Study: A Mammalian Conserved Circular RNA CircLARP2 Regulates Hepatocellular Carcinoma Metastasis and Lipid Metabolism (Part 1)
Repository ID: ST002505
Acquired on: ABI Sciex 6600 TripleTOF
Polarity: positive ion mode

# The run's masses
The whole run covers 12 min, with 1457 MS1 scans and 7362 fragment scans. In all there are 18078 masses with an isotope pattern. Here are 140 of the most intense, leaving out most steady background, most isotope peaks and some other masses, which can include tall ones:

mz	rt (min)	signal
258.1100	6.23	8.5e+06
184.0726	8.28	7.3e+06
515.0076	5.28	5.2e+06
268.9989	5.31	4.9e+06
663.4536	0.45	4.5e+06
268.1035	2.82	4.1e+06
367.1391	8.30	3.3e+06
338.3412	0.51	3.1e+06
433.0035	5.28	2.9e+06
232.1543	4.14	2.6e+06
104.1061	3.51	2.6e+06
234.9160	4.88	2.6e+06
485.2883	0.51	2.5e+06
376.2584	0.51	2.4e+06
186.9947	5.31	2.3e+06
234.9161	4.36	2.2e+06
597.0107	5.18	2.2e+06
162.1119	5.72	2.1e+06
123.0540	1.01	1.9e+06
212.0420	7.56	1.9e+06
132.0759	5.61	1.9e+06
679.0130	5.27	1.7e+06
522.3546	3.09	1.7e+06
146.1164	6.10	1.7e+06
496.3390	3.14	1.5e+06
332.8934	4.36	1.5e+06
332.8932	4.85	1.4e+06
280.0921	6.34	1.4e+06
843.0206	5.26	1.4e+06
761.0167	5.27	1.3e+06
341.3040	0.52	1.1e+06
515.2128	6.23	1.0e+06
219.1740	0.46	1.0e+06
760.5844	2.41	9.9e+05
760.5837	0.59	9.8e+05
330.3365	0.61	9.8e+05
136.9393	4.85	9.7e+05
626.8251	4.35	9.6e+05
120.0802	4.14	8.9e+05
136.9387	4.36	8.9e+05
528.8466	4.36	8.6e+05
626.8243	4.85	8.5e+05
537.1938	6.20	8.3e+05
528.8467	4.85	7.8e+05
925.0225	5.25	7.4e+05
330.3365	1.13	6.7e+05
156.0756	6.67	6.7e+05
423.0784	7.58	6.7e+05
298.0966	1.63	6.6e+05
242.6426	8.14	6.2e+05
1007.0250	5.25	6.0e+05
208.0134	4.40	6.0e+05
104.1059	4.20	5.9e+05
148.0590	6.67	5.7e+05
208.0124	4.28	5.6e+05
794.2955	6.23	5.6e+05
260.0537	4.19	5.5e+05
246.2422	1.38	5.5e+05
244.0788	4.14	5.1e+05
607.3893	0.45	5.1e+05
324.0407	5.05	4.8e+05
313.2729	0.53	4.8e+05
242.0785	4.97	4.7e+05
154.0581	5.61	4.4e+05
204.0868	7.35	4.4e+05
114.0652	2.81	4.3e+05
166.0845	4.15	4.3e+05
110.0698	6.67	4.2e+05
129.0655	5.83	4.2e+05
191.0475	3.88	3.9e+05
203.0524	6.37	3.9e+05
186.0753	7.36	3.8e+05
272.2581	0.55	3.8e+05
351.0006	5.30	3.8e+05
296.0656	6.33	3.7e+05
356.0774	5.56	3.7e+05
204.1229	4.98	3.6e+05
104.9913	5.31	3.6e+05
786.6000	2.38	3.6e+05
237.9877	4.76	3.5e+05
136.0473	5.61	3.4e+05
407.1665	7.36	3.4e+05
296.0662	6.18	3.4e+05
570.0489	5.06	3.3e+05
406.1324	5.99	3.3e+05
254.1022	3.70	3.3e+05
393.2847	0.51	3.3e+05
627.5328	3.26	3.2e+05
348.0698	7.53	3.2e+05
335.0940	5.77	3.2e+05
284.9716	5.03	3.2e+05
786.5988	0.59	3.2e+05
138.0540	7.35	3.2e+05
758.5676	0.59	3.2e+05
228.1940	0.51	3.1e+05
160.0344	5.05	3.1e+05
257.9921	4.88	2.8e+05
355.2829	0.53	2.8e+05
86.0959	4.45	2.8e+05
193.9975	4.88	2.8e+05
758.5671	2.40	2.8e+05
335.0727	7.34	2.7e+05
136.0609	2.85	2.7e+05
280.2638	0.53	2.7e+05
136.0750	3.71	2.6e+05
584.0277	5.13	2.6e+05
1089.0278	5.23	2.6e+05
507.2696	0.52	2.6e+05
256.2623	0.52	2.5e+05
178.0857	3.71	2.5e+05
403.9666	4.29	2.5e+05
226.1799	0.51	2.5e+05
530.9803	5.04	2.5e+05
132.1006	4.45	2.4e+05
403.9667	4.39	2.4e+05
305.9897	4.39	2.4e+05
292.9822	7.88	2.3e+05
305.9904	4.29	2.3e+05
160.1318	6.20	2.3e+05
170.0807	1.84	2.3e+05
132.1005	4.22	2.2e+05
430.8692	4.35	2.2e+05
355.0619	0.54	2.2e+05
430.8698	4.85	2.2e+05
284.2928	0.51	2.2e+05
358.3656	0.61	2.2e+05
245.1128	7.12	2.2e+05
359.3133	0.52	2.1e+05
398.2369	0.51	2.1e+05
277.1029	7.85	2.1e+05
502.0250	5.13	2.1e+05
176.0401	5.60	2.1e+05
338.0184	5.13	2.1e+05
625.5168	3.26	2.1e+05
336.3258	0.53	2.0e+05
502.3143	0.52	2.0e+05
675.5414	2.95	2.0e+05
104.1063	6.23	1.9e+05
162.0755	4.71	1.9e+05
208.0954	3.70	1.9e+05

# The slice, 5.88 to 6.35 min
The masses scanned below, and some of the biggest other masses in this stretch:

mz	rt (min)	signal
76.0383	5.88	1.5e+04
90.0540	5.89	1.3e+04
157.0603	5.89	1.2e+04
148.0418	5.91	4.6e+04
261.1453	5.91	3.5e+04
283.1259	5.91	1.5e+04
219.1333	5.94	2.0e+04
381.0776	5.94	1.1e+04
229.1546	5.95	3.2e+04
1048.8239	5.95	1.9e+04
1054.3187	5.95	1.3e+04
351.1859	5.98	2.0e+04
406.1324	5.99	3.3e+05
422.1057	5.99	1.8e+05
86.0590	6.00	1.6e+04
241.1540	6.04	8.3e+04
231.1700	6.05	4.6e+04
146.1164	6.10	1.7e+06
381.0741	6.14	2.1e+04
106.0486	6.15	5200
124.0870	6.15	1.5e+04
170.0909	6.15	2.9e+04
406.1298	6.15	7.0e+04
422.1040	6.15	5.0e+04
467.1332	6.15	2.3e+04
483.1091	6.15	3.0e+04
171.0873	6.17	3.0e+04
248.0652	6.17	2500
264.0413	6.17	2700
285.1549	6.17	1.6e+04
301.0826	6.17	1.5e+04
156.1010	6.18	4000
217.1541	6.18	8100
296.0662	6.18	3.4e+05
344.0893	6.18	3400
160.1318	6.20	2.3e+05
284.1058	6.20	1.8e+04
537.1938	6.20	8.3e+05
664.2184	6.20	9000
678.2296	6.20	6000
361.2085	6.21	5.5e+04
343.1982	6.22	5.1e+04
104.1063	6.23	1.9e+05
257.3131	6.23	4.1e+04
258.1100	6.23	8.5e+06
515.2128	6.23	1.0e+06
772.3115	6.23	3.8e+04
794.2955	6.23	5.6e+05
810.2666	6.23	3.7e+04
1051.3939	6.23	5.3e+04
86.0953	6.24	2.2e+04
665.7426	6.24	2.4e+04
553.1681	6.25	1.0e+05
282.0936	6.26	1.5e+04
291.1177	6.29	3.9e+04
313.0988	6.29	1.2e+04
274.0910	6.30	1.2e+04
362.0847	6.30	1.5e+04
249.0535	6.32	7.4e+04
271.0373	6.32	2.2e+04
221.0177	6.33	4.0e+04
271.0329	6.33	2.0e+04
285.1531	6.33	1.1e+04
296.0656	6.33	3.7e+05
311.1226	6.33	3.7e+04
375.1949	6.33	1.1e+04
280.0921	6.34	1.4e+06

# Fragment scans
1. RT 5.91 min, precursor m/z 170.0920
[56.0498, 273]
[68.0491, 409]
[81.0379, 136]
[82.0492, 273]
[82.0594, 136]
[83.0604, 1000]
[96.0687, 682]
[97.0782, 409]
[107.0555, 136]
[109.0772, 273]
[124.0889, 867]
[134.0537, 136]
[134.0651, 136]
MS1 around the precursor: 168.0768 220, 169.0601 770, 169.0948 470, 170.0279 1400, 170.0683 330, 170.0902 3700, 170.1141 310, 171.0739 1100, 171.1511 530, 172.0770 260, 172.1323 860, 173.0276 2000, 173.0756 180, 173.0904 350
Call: Composition C7H12N3O2+; not identified further. This ion alone may not settle the call. Confidence 0.98.
Peak assignments: 56.0498 C3H6N+; 68.0491 C4H6N+; 83.0604 C4H7N2+ (loss of C3H5NO2); 109.0772 C6H9N2+ (loss of CH3NO2)

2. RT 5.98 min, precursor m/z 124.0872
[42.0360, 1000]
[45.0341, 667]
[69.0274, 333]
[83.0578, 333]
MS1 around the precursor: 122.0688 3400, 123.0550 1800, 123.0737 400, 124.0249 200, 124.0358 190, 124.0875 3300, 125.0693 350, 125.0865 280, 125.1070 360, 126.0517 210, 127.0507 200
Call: Composition C6H10N3+; not identified further. A better scan would help confirm this. Much of the strong signal is not assigned to this ion.

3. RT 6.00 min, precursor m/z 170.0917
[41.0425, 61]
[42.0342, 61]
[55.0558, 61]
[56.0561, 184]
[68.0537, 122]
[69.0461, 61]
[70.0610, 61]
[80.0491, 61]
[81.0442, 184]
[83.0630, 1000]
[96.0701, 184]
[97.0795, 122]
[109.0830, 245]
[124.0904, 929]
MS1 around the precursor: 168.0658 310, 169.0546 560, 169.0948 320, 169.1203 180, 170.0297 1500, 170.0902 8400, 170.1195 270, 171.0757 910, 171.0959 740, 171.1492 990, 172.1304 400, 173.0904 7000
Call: Composition C7H12N3O2+; not identified further. This ion alone may not settle the call. Much of the strong signal is not assigned to this ion.

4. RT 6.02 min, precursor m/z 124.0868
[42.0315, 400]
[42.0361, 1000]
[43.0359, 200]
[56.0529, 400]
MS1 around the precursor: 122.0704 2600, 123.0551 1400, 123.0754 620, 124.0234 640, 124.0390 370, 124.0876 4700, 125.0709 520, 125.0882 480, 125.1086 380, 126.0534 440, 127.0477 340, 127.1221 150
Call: Composition C6H10N3+; not identified further. A better scan would help confirm this. Much of the strong signal is not assigned to this ion.

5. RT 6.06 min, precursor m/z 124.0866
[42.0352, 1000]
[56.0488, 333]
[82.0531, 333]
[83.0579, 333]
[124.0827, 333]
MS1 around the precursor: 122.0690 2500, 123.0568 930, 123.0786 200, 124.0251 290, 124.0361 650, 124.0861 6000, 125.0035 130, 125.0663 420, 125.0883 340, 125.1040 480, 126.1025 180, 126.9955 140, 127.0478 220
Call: Composition C6H10N3+; not identified further. Confidence 1.00.
Peak assignments: 42.0352 C2H4N+ (loss of C4H6N2); 56.0488 C3H6N+ (loss of C3H4N2)

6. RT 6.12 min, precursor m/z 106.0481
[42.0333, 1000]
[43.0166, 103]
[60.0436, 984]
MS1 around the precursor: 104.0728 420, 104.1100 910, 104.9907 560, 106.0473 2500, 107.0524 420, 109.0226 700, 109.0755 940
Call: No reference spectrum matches. No confident formula. Precursor loses CH2O2 to 60.0436, CH2O2 + H2O to 42.0333. Small ions: 60.0436 C2H6NO+, 43.0166 C2H3O+, 42.0333 C2H4N+.

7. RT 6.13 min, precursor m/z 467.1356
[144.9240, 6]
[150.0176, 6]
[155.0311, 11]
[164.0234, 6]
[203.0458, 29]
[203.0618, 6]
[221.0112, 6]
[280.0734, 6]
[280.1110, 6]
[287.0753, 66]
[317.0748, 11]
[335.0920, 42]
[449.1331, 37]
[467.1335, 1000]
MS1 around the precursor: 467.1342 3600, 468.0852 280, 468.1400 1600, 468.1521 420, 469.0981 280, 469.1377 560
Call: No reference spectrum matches. No confident formula. Precursor loses C5H8O4 to 335.0920, C6H12O6 to 287.0753.

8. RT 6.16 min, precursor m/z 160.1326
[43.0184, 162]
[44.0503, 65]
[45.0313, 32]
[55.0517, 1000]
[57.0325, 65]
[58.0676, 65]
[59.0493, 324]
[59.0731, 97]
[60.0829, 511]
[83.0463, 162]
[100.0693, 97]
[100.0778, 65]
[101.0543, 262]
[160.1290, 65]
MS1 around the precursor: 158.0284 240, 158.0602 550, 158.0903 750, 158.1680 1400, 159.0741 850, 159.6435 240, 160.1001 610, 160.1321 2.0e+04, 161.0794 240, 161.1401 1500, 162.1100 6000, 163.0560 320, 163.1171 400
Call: Composition C8H18NO2+; not identified further. A better scan would help confirm this. Much of the strong signal is not assigned to this ion.

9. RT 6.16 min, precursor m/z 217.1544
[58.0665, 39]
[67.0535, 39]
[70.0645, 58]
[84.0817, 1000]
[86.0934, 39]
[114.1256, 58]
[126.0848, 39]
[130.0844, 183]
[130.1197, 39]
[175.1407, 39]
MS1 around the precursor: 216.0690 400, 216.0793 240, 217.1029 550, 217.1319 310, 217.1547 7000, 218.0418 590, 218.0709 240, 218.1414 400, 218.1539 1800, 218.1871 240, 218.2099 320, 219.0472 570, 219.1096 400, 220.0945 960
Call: Ion formula probably C10H21N2O3+. This spectrum alone may not be enough to confirm it. Confidence 0.52.
Peak assignments: 70.0645 C4H8N+; 84.0817 C5H10N+

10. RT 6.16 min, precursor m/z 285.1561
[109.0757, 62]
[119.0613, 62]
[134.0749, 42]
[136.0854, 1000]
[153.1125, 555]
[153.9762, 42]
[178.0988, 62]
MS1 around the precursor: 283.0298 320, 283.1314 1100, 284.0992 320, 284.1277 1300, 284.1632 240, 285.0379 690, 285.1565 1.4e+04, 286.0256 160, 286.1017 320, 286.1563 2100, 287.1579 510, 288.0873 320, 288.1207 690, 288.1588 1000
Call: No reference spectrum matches. Ranked ion formulas (unconfirmed): C12H21N4O4+, score 0.11. Precursor loses C5H8O4 to 153.1125.

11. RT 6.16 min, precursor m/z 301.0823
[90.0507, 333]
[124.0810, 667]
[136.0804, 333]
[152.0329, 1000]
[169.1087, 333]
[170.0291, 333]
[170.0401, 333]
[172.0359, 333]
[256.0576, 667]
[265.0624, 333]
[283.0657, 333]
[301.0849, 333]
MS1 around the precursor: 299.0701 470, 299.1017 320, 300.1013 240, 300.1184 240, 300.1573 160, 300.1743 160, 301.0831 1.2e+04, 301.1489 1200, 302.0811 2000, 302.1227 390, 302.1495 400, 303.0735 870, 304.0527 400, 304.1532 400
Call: [M+Na]+ of C10H18N2O5S; best candidate, uncertain: gamma-Glutamylmethionine, CSCCC(NC(=O)CCC(N)C(=O)O)C(=O)O. Confidence 0.51.
Peak assignments: 136.0804 C5H14NOS+; 301.0849 C10H18N2NaO5S+ (precursor)

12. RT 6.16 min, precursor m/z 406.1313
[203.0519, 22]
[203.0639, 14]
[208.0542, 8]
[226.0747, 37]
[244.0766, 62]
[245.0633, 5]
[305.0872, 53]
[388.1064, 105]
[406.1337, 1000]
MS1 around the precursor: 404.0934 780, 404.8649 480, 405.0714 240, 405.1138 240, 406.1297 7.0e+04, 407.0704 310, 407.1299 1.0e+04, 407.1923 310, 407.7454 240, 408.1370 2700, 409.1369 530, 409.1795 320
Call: Composition C14H25NNaO11+; not identified further.

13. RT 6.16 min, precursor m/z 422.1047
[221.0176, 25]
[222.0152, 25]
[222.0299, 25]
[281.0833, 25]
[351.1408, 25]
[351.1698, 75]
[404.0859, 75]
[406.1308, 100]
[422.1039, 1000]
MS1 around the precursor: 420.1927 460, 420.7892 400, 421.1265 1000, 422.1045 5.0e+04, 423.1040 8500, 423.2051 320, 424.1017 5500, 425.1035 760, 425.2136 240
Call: Ion formula probably C14H25KNO11+. This ion alone may not settle the call.

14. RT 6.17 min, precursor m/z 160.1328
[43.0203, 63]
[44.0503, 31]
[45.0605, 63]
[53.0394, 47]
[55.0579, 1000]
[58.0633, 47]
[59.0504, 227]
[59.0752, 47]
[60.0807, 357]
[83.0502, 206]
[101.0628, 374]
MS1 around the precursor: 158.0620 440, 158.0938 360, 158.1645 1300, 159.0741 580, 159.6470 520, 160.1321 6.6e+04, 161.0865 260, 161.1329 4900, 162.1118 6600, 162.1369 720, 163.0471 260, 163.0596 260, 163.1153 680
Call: Composition C8H18NO2+; not identified further. A better scan would help confirm this. Much of the strong signal is not assigned to this ion.

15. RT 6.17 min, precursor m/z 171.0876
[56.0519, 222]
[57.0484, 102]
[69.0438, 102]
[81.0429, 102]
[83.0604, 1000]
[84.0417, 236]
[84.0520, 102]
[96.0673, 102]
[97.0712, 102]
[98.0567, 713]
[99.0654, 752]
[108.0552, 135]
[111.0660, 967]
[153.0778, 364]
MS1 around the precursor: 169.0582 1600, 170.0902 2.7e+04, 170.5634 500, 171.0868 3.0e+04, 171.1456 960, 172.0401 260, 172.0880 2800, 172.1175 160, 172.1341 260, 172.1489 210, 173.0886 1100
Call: Ion formula probably C6H11N4O2+. Confidence 0.76.
Peak assignments: 69.0438 C3H5N2+; 83.0604 C4H7N2+ (loss of C2H4N2O2); 108.0552 C5H6N3+ (loss of CH5NO2); 111.0660 C4H7N4+ (loss of C2H4O2); 153.0778 C6H9N4O+ (loss of H2O)

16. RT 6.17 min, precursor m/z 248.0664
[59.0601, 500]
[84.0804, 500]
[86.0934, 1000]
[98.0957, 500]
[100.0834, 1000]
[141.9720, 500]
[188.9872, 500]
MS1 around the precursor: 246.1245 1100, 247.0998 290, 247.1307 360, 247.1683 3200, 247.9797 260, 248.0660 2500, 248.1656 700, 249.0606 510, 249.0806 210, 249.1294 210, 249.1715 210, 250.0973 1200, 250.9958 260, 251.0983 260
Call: Ion formula probably C7H16NNaO5P+. This ion alone may not settle the call. Much of the strong signal is not assigned to this ion.

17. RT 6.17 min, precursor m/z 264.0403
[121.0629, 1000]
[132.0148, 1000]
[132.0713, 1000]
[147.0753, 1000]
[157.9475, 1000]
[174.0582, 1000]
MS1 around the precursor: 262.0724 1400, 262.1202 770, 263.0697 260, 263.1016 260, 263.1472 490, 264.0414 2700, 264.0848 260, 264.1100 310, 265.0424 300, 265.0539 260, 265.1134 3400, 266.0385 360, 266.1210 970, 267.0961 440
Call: Ion formula probably C7H16KNO5P+. This ion alone may not settle the call.

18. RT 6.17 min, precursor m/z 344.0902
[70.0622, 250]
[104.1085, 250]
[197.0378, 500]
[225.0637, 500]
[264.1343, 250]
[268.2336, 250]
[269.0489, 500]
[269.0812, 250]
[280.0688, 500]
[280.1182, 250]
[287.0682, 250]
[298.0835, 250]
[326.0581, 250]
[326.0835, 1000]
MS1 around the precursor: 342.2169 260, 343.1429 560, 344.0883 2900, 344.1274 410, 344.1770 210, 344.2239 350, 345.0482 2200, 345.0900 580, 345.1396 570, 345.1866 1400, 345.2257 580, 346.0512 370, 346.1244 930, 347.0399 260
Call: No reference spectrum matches. Ranked ion formulas (unconfirmed): C13H18N3O6S+, score 0.70. If right, neutral C13H17N3O6S, [M+H]+. Assuming C13H18N3O6S+: assigned product ions: 326.0835 C13H16N3O5S+, 298.0835 C12H16N3O4S+, 287.0682 C11H15N2O5S+, 269.0489 C12H13O5S+, 264.1343 C13H18N3O3+, 197.0378 C8H9N2O2S+, 104.1085 C5H14NO+. Precursor loses CH2O2 to 298.0835, SO3 to 264.1343.

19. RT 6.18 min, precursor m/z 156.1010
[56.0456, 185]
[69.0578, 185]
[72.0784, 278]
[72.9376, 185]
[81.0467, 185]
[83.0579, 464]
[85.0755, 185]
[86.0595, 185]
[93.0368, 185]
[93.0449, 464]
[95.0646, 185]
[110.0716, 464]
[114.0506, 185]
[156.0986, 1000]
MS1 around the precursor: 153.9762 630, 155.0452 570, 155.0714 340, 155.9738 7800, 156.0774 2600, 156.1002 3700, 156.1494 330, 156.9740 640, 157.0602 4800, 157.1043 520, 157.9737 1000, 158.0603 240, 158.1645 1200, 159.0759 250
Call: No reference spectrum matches. No confident formula. Small ions: 86.0595 C4H8NO+, 85.0755 C4H9N2+. The spectrum may be mixed.

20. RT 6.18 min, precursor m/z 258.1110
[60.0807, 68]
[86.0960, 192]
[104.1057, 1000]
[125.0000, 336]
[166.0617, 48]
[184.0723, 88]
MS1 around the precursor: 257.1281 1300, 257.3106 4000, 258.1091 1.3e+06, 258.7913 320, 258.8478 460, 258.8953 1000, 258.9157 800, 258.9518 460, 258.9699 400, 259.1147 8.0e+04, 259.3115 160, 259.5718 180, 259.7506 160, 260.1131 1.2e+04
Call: [M+H]+, C8H20NO6P, C[N+](C)(C)CCOP(=O)([O-])OCC(O)CO, Glycero-3-phosphocholine [level 2]. Belongs to Lipids and lipid-like molecules / Glycerophospholipids.
Peak assignments: 60.0807 C3H10N+; 86.0960 C5H12N+; 104.1057 C5H14NO+; 125.0000 C2H6O4P+; 166.0617 C5H13NO3P+ (loss of C3H8O3); 184.0723 C5H15NO4P+ (loss of C3H6O2)

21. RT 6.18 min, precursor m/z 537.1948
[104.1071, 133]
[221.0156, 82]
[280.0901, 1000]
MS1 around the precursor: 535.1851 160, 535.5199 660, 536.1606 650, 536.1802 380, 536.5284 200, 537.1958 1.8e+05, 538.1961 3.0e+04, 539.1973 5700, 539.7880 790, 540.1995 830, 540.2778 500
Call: Comes out with scan 20, and together they fit one molecule, C8H20NO6P, as [M+H]+ there and [2M+Na]+ here. The ion is then C16H40N2NaO12P2+.
Peak assignments: 104.1071 C5H14NO+

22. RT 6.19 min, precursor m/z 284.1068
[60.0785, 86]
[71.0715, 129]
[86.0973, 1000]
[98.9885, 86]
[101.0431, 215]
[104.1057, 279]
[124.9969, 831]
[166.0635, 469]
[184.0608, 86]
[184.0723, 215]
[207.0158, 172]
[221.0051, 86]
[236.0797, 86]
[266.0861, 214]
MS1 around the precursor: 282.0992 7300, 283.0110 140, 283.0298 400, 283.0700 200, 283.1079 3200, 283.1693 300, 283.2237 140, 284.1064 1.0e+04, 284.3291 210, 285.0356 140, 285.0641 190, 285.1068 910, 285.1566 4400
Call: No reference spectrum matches. Ranked ion formulas (unconfirmed): C12H18N3O3S+, score 0.08. Small ions: 104.1057 C5H14NO+, 86.0973 C5H12N+. Commonly read as 104.1057 (choline), though other structures fit.

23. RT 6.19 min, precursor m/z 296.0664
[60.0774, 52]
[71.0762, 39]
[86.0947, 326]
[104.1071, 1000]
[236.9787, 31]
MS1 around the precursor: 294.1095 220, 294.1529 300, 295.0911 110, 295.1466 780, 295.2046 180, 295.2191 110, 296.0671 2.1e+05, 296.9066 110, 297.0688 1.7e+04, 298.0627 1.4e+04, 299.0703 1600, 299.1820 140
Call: Best structure, with high confidence: Glycero-3-phosphocholine, C[N+](C)(C)CCOP(=O)([O-])OCC(O)CO (C8H20NO6P, [M+K]+). Confidence 0.94. Class: Glycerophospholipids.
Peak assignments: 104.1071 C5H14NO+ choline
Chance of each structure for C8H20NO6P [M+K]+: 94% Glycero-3-phosphocholine, C[N+](C)(C)CCOP(=O)([O-])OCC(O)CO; 6% something else

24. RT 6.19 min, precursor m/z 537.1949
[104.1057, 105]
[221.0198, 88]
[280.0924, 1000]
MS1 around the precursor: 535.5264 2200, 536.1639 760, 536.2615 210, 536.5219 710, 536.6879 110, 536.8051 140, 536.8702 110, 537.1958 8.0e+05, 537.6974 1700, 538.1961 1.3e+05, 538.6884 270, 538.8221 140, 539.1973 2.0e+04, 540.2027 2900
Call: Appears at about the same time as scan 20, and together they fit one molecule, C8H20NO6P, as [M+H]+ there and [2M+Na]+ here. So this ion is probably C16H40N2NaO12P2+.
Peak assignments: 104.1057 C5H14NO+

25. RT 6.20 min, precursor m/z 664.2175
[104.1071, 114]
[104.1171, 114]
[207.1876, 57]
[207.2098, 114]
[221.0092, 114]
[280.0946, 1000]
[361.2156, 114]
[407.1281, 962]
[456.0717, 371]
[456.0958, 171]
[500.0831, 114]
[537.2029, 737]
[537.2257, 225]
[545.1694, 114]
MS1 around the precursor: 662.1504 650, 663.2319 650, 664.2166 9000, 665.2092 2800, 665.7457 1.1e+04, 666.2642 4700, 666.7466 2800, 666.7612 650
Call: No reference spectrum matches. No confident formula. Small ions: 104.1171 C4H14N3+, 104.1071 C5H14NO+.

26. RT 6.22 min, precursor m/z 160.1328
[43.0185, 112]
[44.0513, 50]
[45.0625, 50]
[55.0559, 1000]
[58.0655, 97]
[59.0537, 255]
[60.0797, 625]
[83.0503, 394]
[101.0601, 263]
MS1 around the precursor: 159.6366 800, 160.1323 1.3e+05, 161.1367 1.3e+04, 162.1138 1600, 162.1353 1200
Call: Composition C8H18NO2+; not identified further. Confidence 1.00.
Peak assignments: 43.0185 C2H3O+; 58.0655 C3H8N+; 60.0797 C3H10N+; 83.0503 C5H7O+; 101.0601 C5H9O2+ (loss of C3H9N)

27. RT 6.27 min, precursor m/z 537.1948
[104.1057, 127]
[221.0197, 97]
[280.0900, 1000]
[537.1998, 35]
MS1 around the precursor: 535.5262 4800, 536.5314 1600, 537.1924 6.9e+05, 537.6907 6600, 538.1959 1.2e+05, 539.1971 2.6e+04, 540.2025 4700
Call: Elutes with scan 20, and together they fit one molecule, C8H20NO6P, as [M+H]+ there and [2M+Na]+ here. That would make the ion C16H40N2NaO12P2+.
Peak assignments: 104.1057 C5H14NO+; 537.1998 C16H40N2NaO12P2+ (precursor)

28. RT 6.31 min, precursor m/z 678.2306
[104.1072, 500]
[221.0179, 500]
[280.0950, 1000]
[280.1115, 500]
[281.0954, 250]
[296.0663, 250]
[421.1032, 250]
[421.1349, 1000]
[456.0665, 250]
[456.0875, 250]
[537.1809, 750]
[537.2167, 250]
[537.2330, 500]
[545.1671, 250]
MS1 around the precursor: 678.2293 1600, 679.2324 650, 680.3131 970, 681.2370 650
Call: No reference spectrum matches. Ranked ion formulas (unconfirmed): C39H36NO10+, score 0.18. Precursor loses C2H8NO4P to 537.2167. Small ions: 104.1072 C5H14NO+. Commonly read as 104.1072 (choline), though other structures fit.

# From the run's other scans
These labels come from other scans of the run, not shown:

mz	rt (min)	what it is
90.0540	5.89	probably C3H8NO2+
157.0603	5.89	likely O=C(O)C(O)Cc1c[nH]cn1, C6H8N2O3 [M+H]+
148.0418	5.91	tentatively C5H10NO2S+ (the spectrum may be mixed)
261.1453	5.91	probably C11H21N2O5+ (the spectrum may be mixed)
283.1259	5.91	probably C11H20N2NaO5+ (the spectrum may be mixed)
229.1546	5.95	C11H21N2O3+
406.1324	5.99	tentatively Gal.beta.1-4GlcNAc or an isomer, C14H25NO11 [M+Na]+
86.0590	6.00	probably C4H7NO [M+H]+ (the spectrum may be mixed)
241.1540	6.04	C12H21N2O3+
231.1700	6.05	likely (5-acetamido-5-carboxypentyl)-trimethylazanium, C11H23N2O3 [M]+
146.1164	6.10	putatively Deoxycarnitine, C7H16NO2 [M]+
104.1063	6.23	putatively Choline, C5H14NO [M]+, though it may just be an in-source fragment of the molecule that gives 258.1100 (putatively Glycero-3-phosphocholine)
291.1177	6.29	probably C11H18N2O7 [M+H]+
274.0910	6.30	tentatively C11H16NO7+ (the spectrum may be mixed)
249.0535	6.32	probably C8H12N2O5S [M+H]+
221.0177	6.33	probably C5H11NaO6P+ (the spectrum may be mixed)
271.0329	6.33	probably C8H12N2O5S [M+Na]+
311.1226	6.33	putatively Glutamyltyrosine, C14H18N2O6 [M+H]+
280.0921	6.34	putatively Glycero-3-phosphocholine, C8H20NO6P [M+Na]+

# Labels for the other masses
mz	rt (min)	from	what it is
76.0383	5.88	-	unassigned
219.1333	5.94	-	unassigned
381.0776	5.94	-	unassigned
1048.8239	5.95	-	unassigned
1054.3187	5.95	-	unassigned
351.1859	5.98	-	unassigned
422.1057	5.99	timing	probably [M+K]+ of the molecule that gives 406.1324 (tentatively Gal.beta.1-4GlcNAc or an isomer)
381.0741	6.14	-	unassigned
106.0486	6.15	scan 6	unassigned
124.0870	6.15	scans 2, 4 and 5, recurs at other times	probably C6H10N3+ (the spectrum may be mixed) (perhaps background, or a peak's tail)
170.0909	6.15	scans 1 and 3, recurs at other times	probably C7H12N3O2+ (perhaps background, or a peak's tail)
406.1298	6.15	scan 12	probably C14H25NNaO11+
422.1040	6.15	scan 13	tentatively C14H25KNO11+
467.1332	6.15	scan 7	unassigned
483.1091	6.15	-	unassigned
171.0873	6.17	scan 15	tentatively C6H11N4O2+
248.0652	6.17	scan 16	tentatively C7H16NNaO5P+ (the spectrum may be mixed)
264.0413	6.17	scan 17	tentatively C7H16KNO5P+
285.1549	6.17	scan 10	unassigned
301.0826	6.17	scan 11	tentatively gamma-Glutamylmethionine, C10H18N2O5S [M+Na]+
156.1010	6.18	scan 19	unassigned
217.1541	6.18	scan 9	tentatively C10H21N2O3+
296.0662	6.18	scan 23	Glycero-3-phosphocholine, C8H20NO6P [M+K]+
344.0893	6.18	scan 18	unassigned
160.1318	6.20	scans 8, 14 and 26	probably C8H18NO2+ (the spectrum may be mixed)
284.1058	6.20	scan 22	unassigned
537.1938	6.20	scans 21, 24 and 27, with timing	probably [2M+Na]+ of the molecule that gives 258.1100 (putatively Glycero-3-phosphocholine)
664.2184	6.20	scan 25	unassigned
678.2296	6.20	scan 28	unassigned
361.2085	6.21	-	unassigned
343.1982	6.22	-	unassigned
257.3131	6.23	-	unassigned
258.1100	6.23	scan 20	putatively Glycero-3-phosphocholine, C8H20NO6P [M+H]+
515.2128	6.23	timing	probably [2M+H]+ of the molecule that gives 258.1100 (putatively Glycero-3-phosphocholine)
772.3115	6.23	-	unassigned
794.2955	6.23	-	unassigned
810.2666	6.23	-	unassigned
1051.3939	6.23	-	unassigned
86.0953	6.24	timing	probably an in-source fragment of the molecule that gives 258.1100 (putatively Glycero-3-phosphocholine)
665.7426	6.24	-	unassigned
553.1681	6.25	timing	probably [2M+K]+ of the molecule that gives 258.1100 (putatively Glycero-3-phosphocholine)
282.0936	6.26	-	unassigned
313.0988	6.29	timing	probably [M+Na]+ of the molecule that gives 291.1177 (C11H18N2O7)
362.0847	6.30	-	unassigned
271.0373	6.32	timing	probably [M+Na]+ of the molecule that gives 249.0535 (C8H12N2O5S)
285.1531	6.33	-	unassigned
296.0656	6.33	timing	probably [M+K]+ of the molecule that gives 280.0921 (putatively Glycero-3-phosphocholine)
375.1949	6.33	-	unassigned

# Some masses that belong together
- At 5.99 min, 2 masses probably come from one molecule, tentatively Gal.beta.1-4GlcNAc or an isomer (C14H25NO11): 406.1324 [M+Na]+ and 422.1057 [M+K]+.
- At 6.23 min, 5 masses probably come from one molecule, putatively Glycero-3-phosphocholine (C8H20NO6P): 258.1100 [M+H]+, 515.2128 [2M+H]+, 537.1938 [2M+Na]+, 553.1681 [2M+K]+ and 86.0953 fragment.
- At 6.29 min, 2 masses probably come from one molecule, C11H18N2O7: 291.1177 [M+H]+ and 313.0988 [M+Na]+.
- At 6.32 min, 2 masses probably come from one molecule, C8H12N2O5S: 249.0535 [M+H]+ and 271.0373 [M+Na]+.
- At 6.34 min, 2 masses probably come from one molecule, putatively Glycero-3-phosphocholine (C8H20NO6P): 280.0921 [M+Na]+ and 296.0656 [M+K]+.